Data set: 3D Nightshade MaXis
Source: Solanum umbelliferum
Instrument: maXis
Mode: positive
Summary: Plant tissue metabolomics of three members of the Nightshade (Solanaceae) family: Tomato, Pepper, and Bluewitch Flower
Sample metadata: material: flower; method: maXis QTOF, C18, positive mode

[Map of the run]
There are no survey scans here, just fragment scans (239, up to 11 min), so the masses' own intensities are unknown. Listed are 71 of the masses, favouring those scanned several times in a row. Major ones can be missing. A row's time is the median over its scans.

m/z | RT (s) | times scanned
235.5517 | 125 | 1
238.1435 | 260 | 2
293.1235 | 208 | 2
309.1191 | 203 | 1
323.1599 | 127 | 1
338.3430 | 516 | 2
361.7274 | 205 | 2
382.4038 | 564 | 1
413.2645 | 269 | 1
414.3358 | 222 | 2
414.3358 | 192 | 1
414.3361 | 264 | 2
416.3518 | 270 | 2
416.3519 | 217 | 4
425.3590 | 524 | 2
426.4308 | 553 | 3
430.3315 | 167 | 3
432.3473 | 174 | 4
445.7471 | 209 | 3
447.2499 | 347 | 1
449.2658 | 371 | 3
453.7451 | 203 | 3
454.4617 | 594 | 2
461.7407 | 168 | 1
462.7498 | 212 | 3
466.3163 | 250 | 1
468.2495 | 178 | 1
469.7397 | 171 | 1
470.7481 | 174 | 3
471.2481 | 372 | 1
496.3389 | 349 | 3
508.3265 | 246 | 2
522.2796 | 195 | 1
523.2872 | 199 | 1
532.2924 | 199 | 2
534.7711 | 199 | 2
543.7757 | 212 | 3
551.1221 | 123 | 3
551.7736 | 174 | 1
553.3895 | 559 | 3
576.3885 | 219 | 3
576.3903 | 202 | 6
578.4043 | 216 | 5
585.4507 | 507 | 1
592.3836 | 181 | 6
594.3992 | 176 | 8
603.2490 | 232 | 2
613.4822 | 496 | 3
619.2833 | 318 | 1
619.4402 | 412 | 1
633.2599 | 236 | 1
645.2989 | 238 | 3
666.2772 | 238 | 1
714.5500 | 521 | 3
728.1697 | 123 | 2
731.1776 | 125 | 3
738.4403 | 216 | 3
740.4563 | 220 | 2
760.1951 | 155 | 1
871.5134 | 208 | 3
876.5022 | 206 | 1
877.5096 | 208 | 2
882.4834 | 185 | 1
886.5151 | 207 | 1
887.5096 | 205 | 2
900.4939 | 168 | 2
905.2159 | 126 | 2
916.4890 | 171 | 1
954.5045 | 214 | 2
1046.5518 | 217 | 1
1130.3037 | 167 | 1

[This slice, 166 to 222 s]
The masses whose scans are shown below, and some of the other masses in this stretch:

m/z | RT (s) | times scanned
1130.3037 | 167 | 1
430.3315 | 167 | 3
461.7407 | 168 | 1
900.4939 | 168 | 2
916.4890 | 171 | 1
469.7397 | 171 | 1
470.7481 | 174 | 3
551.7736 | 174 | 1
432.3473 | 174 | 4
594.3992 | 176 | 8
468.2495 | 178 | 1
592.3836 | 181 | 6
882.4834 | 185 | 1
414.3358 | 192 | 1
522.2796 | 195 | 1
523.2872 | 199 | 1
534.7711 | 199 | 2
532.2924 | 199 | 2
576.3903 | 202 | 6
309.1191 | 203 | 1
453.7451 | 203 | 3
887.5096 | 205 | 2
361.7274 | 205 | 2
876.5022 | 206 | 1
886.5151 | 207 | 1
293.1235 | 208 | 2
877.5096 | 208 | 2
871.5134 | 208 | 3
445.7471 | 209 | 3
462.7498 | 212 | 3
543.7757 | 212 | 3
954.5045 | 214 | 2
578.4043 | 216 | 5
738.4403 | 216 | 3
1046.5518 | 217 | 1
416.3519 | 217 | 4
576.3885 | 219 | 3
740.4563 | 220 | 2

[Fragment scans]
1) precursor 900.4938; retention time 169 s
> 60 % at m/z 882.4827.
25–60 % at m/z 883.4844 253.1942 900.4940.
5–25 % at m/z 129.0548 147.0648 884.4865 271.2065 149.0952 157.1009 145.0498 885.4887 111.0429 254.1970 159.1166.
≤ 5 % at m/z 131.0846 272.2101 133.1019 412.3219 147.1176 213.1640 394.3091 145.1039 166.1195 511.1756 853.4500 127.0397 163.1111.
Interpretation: Tentatively CC1CNC2(OC3CC4C5CC=C6CC(OC7OC(CO)C(O)C(OC8OC(CO)C(O)C(O)C8O)C7OC7OC(C)C(O)C(O)C7O)CCC6(C)C5CCC4(C)C3C2C)C(O)C1 or a related isomer (C45H73NO17, [M+H]+). Confidence 0.52. Likely class: Steroids and steroid derivatives.
Peak assignments: m/z 111.0429 C6H7O2+ | m/z 129.0548 C6H9O3+ | m/z 131.0846 C10H11+ | m/z 133.1019 C10H13+ | m/z 145.0498 C6H9O4+ | m/z 147.0648 C6H11O4+ | m/z 147.1176 C11H15+ | m/z 149.0952 C10H13O+ | m/z 157.1009 C12H13+ | m/z 159.1166 C12H15+ | m/z 213.1640 C16H21+ | m/z 253.1942 C19H25+ | m/z 271.2065 C19H27O+ | m/z 394.3091 C27H40NO+ | m/z 412.3219 C27H42NO2+ | m/z 882.4827 C45H72NO16+ | m/z 900.4940 precursor

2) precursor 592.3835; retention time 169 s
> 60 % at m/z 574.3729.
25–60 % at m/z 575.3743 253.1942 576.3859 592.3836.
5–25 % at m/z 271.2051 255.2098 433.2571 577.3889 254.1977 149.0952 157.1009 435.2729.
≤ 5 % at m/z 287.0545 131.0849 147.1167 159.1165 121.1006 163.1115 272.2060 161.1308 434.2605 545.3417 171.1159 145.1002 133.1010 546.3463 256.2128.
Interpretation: Likely formula C33H53NO8 ([M+H]+, ion C33H54NO8+). Confidence 0.74. Likely class: Steroids and steroid derivatives.
Peak assignments: m/z 131.0849 C10H11+ | m/z 147.1167 C11H15+ | m/z 149.0952 C10H13O+ | m/z 157.1009 C12H13+ | m/z 253.1942 C19H25+ | m/z 255.2098 C19H27+ | m/z 271.2051 C19H27O+ | m/z 287.0545 C15H11O6+ | m/z 433.2571 C25H37O6+ | m/z 435.2729 C25H39O6+ | m/z 574.3729 C33H52NO7+ | m/z 592.3836 precursor

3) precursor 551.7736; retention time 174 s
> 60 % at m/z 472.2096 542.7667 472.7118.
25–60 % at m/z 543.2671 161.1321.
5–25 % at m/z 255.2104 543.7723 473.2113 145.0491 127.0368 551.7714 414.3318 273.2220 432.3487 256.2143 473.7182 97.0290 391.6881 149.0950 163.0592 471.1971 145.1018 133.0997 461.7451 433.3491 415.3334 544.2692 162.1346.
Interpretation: Fragments with one fitting formula: 161.1321 C12H17+, 145.1018 C11H13+.

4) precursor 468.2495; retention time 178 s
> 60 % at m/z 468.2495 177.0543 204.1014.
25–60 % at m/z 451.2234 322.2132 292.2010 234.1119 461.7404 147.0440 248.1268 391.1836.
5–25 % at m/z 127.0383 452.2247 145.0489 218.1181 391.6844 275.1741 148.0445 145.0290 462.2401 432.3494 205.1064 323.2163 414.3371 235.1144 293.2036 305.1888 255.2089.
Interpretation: Tentatively COc1cc(C=CC(=O)NCCCCN(CCCN)C(=O)C=Cc2ccc(O)cc2)ccc1O or a related isomer (C26H33N3O5, [M+H]+). Confidence 0.52. Likely class: Cinnamic acids and derivatives.
Peak assignments: m/z 127.0383 C6H7O3+ | m/z 145.0290 C9H5O2+ | m/z 145.0489 C6H9O4+ | m/z 147.0440 C9H7O2+ | m/z 177.0543 C10H9O3+ | m/z 204.1014 C12H14NO2+ | m/z 218.1181 C13H16NO2+ | m/z 234.1119 C13H16NO3+ | m/z 248.1268 C14H18NO3+ | m/z 255.2089 C19H27+ | m/z 275.1741 C16H23N2O2+ | m/z 292.2010 C16H26N3O2+ | m/z 305.1888 C22H25O+ | m/z 322.2132 C17H28N3O3+ | m/z 451.2234 C26H31N2O5+ | m/z 468.2495 precursor
Chance of each structure for C26H33N3O5 [M+H]+: COc1cc(C=CC(=O)NCCCCN(CCCN)C(=O)C=Cc2ccc(O)cc2)ccc1O, p=11% | COc1cc(C=CC(=O)NCCCCNCCCNC(=O)C=Cc2ccc(O)cc2)ccc1O, p=11% | COc1cc(C=CC(=O)N(CCCCN)CCCNC(=O)C=Cc2ccc(O)cc2)ccc1O, p=10% | COc1cc(C=CC(=O)NCCCNCCCCNC(=O)C=Cc2ccc(O)cc2)ccc1O, p=5% | not listed, p=63%

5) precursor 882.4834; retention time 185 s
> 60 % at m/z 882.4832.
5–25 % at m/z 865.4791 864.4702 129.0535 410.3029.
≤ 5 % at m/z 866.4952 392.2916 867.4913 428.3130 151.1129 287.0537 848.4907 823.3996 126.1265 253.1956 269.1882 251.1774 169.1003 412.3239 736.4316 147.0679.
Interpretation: Tentative composition C45H72NO16+. Confidence 0.80.
Peak assignments: m/z 126.1265 C8H16N+ | m/z 129.0535 C6H9O3+ | m/z 151.1129 C10H15O+ | m/z 169.1003 C13H13+ | m/z 251.1774 C19H23+ | m/z 253.1956 C19H25+ | m/z 269.1882 C19H25O+ | m/z 287.0537 C15H11O6+ | m/z 412.3239 C27H42NO2+ | m/z 736.4316 C39H62NO12+ | m/z 864.4702 C45H70NO15+ | m/z 882.4832 precursor
Chance of each structure for C45H71NO16 [M+H]+: CC1CCC2C(C)C3C(CC4C5C(=O)C=C6CC(OC7OC(CO)C(O)C(OC8OC(CO)C(O)C(O)C8O)C7OC7OC(C)C(O)C(O)C7O)CCC6(C)C5CCC43C)N2C1, p=13% | not listed, p=87%

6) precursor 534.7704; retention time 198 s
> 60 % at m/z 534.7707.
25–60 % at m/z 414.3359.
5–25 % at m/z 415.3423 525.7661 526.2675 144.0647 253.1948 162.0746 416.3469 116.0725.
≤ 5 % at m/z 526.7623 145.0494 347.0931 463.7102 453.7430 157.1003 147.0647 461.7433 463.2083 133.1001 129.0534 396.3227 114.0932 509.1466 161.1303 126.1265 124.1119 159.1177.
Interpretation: Fragments with one fitting formula: 159.1177 C12H15+, 126.1265 C8H16N+, 124.1119 C8H14N+.

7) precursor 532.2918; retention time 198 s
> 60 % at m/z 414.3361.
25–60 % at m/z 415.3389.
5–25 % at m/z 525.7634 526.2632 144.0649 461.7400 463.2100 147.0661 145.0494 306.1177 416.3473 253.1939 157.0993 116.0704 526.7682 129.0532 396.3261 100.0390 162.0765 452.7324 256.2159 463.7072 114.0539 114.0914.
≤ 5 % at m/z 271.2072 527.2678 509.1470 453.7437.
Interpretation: Fragments with one fitting formula: 116.0704 C5H10NO2+, 100.0390 C4H6NO2+.

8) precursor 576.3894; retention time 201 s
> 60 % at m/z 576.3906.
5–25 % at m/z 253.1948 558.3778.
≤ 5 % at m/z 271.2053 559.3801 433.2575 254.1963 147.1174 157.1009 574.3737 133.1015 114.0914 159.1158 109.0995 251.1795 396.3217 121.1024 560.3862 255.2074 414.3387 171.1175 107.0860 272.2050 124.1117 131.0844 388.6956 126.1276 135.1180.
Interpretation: Tentatively 3beta-{O-glucopyranosyloxy}-22alphaN-spirosol-5-ene, CC1CCC2(NC1)OC1CC3C4CC=C5CC(OC6OC(CO)C(O)C(O)C6O)CCC5(C)C4CCC3(C)C1C2C or a related isomer (C33H53NO7, [M+H]+). Confidence 0.56. Likely class: Steroids and steroid derivatives.
Peak assignments: m/z 107.0860 C8H11+ | m/z 114.0914 C6H12NO+ | m/z 121.1024 C9H13+ | m/z 124.1117 C8H14N+ | m/z 126.1276 C8H16N+ | m/z 131.0844 C10H11+ | m/z 133.1015 C10H13+ | m/z 135.1180 C10H15+ | m/z 147.1174 C11H15+ | m/z 157.1009 C12H13+ | m/z 159.1158 C12H15+ | m/z 171.1175 C13H15+ | m/z 251.1795 C19H23+ | m/z 253.1948 C19H25+ | m/z 271.2053 C19H27O+ | m/z 414.3387 C27H44NO2+ | m/z 433.2575 C25H37O6+ | m/z 558.3778 C33H52NO6+ | m/z 576.3906 precursor

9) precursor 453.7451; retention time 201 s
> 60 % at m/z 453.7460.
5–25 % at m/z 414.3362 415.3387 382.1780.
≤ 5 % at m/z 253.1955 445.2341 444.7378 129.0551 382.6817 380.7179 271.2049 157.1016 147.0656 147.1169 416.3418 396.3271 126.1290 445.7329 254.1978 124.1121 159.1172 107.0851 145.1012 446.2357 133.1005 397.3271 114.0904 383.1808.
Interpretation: Fragments with one fitting formula: 157.1016 C12H13+, 147.1169 C11H15+, 126.1290 C8H16N+.

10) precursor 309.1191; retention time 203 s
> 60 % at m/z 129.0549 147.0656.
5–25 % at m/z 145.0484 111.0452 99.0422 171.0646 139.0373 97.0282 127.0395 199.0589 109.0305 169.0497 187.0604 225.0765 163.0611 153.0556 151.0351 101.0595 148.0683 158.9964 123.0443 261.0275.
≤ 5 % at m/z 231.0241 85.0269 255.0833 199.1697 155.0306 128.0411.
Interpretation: Tentative composition C12H21O9+. Confidence 0.71.
Peak assignments: m/z 97.0282 C5H5O2+ | m/z 101.0595 C5H9O2+ | m/z 111.0452 C6H7O2+ | m/z 123.0443 C7H7O2+ | m/z 127.0395 C6H7O3+ | m/z 129.0549 C6H9O3+ | m/z 145.0484 C6H9O4+ | m/z 147.0656 C6H11O4+ | m/z 153.0556 C8H9O3+ | m/z 163.0611 C6H11O5+ | m/z 169.0497 C8H9O4+ | m/z 171.0646 C8H11O4+ | m/z 187.0604 C8H11O5+ | m/z 199.0589 C9H11O5+ | m/z 225.0765 C11H13O5+
Chance of each structure for C12H22O10 [M+H-H2O]+: Neohesperidose, CC1OC(OC2C(O)OC(CO)C(O)C2O)C(O)C(O)C1O, p=20% | not listed, p=80%

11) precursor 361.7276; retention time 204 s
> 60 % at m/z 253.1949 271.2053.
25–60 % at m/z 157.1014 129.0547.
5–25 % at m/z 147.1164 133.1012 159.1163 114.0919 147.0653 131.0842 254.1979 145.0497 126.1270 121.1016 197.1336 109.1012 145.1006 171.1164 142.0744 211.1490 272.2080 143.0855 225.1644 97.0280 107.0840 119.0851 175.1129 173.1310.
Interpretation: Fragments with one fitting formula: 157.1014 C12H13+, 147.1164 C11H15+, 143.0855 C11H11+, 133.1012 C10H13+, 126.1270 C8H16N+, 121.1016 C9H13+, 119.0851 C9H11+, 109.1012 C8H13+.

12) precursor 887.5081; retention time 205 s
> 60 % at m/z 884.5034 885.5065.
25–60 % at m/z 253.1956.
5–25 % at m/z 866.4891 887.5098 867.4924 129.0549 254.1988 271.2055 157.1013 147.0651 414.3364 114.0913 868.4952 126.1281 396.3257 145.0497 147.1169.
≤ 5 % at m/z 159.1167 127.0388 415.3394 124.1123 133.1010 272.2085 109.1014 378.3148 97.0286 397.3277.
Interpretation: Fragments with one fitting formula: 157.1013 C12H13+, 147.1169 C11H15+, 126.1281 C8H16N+.

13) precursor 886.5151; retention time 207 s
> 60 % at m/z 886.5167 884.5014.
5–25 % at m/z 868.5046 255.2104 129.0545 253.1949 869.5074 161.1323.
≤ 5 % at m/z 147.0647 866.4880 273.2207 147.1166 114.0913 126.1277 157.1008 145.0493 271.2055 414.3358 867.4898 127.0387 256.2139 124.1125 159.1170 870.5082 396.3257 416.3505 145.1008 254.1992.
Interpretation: Likely formula C45H75NO16 ([M+H]+, ion C45H76NO16+).

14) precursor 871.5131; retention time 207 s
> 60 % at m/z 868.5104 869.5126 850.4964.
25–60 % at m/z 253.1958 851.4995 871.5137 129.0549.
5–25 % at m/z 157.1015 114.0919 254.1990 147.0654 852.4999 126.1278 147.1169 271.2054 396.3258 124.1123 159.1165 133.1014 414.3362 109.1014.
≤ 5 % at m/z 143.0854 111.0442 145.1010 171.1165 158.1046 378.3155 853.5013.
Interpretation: Fragments with one fitting formula: 159.1165 C12H15+, 157.1015 C12H13+, 147.1169 C11H15+, 133.1014 C10H13+, 126.1278 C8H16N+, 124.1123 C8H14N+, 109.1014 C8H13+.

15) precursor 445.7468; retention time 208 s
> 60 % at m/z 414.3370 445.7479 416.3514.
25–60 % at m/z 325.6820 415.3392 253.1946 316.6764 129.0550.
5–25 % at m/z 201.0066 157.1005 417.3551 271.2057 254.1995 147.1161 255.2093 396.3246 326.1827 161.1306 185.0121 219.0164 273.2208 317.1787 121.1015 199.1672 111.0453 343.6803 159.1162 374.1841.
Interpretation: Fragments with one fitting formula: 121.1015 C9H13+, 111.0453 C6H7O2+.

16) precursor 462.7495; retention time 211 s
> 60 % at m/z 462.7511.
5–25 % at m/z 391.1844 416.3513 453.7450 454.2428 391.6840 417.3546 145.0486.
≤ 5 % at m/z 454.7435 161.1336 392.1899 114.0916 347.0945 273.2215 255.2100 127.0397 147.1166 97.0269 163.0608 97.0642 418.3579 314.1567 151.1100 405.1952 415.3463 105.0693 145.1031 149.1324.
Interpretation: Fragments with one fitting formula: 161.1336 C12H17+, 147.1166 C11H15+.

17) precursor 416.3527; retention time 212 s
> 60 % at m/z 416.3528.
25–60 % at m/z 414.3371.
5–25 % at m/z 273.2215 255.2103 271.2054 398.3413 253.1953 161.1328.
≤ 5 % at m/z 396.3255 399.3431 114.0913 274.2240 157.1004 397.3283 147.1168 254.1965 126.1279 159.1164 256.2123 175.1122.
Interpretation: The ion is C27H46NO2+.

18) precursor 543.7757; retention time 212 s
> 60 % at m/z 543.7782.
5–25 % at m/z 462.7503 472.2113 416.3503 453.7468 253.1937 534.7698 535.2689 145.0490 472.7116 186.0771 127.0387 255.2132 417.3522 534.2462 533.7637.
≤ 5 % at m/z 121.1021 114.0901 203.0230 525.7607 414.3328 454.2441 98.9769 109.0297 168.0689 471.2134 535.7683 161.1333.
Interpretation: Fragments with one fitting formula: 161.1333 C12H17+, 121.1021 C9H13+.

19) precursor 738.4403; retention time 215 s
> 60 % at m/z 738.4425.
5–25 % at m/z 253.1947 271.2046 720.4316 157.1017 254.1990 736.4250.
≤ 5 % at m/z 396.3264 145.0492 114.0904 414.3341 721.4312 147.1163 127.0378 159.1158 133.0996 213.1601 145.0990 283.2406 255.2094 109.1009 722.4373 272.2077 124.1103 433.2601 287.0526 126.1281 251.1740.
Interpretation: Tentatively CC1CCC2(NC1)OC1CC3C4CC=C5CC(OC6OC(CO)C(O)C(OC7OC(CO)C(O)C(O)C7O)C6O)CCC5(C)C4CCC3(C)C1C2C or a related isomer (C39H63NO12, [M+H]+). Confidence 0.52. Likely class: Steroids and steroid derivatives.
Peak assignments: m/z 109.1009 C8H13+ | m/z 114.0904 C6H12NO+ | m/z 126.1281 C8H16N+ | m/z 127.0378 C6H7O3+ | m/z 145.0492 C6H9O4+ | m/z 147.1163 C11H15+ | m/z 157.1017 C12H13+ | m/z 159.1158 C12H15+ | m/z 253.1947 C19H25+ | m/z 255.2094 C19H27+ | m/z 271.2046 C19H27O+ | m/z 283.2406 C21H31+ | m/z 287.0526 C15H11O6+ | m/z 396.3264 C27H42NO+ | m/z 433.2601 C25H37O6+ | m/z 720.4316 C39H62NO11+ | m/z 738.4425 precursor
Chance of each structure for C39H63NO12 [M+H]+: CC1CCC2(NC1)OC1CC3C4CC=C5CC(OC6OC(CO)C(O)C(OC7OC(CO)C(O)C(O)C7O)C6O)CCC5(C)C4CCC3(C)C1C2C, p=21% | CC1CCC2(NC1)OC1CC3C4CC=C5CC(OC6OC(CO)C(OC7OC(CO)C(O)C(O)C7O)C(O)C6O)CCC5(C)C4CCC3(C)C1C2C (in silico), p=7% | not listed, p=72%

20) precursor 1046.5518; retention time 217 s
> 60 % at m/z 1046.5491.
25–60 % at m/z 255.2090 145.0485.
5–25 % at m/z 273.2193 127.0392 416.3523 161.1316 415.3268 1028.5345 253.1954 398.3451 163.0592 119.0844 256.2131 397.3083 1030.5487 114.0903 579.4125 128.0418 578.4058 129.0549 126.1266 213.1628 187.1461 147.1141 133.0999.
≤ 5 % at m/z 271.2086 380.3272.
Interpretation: Tentative composition C51H84NO21+. Confidence 0.83.
Peak assignments: m/z 114.0903 C6H12NO+ | m/z 119.0844 C9H11+ | m/z 126.1266 C8H16N+ | m/z 127.0392 C6H7O3+ | m/z 129.0549 C6H9O3+ | m/z 133.0999 C10H13+ | m/z 145.0485 C6H9O4+ | m/z 161.1316 C12H17+ | m/z 163.0592 C6H11O5+ | m/z 213.1628 C16H21+ | m/z 253.1954 C19H25+ | m/z 255.2090 C19H27+ | m/z 273.2193 C19H29O+ | m/z 397.3083 C27H41O2+ | m/z 416.3523 C27H46NO2+ | m/z 578.4058 C33H56NO7+ | m/z 579.4125 C30H59O10+ | m/z 1028.5345 C51H82NO20+ | m/z 1046.5491 precursor

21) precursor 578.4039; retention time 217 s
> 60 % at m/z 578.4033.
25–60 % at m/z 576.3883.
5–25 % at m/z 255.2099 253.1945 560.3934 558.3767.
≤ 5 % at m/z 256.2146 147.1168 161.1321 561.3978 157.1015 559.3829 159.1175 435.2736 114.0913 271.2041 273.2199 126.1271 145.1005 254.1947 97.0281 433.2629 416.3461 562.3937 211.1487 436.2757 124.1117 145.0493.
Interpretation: The ion is C33H56NO7+.

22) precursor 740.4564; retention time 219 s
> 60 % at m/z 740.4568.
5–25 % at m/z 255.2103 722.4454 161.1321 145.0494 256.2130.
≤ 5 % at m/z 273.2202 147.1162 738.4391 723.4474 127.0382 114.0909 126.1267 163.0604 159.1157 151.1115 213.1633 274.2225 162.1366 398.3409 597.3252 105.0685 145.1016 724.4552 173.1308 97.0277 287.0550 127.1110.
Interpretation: Likely formula C39H65NO12 ([M+H]+, ion C39H66NO12+). Confidence 0.89.
Peak assignments: m/z 97.0277 C5H5O2+ | m/z 105.0685 C8H9+ | m/z 114.0909 C6H12NO+ | m/z 126.1267 C8H16N+ | m/z 127.0382 C6H7O3+ | m/z 127.1110 C8H15O+ | m/z 145.0494 C6H9O4+ | m/z 145.1016 C11H13+ | m/z 147.1162 C11H15+ | m/z 151.1115 C10H15O+ | m/z 159.1157 C12H15+ | m/z 161.1321 C12H17+ | m/z 163.0604 C6H11O5+ | m/z 213.1633 C16H21+ | m/z 255.2103 C19H27+ | m/z 273.2202 C19H29O+ | m/z 287.0550 C15H11O6+ | m/z 398.3409 C27H44NO+ | m/z 597.3252 C31H49O11+ | m/z 722.4454 C39H64NO11+ | m/z 740.4568 precursor

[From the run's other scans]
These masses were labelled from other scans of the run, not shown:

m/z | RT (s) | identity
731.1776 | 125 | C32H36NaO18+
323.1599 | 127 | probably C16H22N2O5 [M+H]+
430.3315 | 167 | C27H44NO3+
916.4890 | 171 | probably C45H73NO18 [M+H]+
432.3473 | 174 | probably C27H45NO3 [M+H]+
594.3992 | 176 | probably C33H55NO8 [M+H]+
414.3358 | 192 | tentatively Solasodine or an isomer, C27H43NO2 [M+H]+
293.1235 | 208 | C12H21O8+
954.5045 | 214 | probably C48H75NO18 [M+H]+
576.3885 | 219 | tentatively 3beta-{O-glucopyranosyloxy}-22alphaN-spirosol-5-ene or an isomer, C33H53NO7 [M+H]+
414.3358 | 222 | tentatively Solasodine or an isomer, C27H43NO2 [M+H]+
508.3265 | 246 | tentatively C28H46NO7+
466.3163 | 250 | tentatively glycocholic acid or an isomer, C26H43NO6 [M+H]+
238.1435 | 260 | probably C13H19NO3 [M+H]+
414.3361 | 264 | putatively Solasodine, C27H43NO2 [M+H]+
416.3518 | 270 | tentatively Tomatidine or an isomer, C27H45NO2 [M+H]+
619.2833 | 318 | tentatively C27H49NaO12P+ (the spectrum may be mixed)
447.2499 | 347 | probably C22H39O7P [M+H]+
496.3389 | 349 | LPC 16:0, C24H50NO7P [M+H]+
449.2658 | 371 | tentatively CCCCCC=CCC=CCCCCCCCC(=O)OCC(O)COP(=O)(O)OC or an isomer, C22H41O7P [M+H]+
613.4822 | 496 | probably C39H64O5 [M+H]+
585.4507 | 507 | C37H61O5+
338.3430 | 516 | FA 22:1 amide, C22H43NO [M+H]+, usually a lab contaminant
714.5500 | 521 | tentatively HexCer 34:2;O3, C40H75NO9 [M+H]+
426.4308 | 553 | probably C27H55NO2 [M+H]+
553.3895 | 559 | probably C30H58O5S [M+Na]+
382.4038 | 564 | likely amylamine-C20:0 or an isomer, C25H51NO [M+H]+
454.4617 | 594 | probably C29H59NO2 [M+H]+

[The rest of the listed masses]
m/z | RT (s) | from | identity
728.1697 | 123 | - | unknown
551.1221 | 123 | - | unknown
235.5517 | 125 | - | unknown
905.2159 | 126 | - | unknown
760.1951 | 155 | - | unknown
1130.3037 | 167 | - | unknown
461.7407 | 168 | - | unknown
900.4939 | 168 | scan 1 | tentatively CC1CNC2(OC3CC4C5CC=C6CC(OC7OC(CO)C(O)C(OC8OC(CO)C(O)C(O)C8O)C7OC7OC(C)C(O)C(O)C7O)CCC6(C)C5CCC4(C)C3C2C)C(O)C1 or an isomer, C45H73NO17 [M+H]+
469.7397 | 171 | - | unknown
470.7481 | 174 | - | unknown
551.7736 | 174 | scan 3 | unknown
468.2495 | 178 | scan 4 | tentatively COc1cc(C=CC(=O)NCCCCN(CCCN)C(=O)C=Cc2ccc(O)cc2)ccc1O or an isomer, C26H33N3O5 [M+H]+
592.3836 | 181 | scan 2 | probably C33H53NO8 [M+H]+
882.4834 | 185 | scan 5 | tentatively C45H72NO16+
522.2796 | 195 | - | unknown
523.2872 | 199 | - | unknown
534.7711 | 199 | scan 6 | unknown
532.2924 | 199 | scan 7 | unknown
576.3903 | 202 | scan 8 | tentatively 3beta-{O-glucopyranosyloxy}-22alphaN-spirosol-5-ene or an isomer, C33H53NO7 [M+H]+
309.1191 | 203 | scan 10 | tentatively C12H21O9+
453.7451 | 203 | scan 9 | unknown
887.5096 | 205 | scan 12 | unknown
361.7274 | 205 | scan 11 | unknown
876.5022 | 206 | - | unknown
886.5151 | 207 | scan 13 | probably C45H75NO16 [M+H]+
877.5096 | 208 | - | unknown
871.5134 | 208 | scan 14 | unknown
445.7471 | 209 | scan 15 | unknown
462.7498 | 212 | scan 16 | unknown
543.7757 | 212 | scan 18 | unknown
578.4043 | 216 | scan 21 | probably C33H56NO7+
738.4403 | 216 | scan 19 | tentatively CC1CCC2(NC1)OC1CC3C4CC=C5CC(OC6OC(CO)C(O)C(OC7OC(CO)C(O)C(O)C7O)C6O)CCC5(C)C4CCC3(C)C1C2C or an isomer, C39H63NO12 [M+H]+
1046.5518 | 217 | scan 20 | tentatively C51H84NO21+
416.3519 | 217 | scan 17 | probably C27H46NO2+
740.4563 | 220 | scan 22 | probably C39H65NO12 [M+H]+
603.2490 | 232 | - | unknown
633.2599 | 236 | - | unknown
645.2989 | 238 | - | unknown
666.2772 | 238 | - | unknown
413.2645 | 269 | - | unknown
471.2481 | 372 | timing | probably [M+Na]+ of the molecule that gives 449.2658 (tentatively CCCCCC=CCC=CCCCCCCCC(=O)OCC(O)COP(=O)(O)OC or an isomer)
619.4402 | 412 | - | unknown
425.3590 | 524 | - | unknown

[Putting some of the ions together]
- At 371 s, 2 masses probably come from one molecule, tentatively CCCCCC=CCC=CCCCCCCCC(=O)OCC(O)COP(=O)(O)OC or an isomer (C22H41O7P): 449.2658 [M+H]+ and 471.2481 [M+Na]+.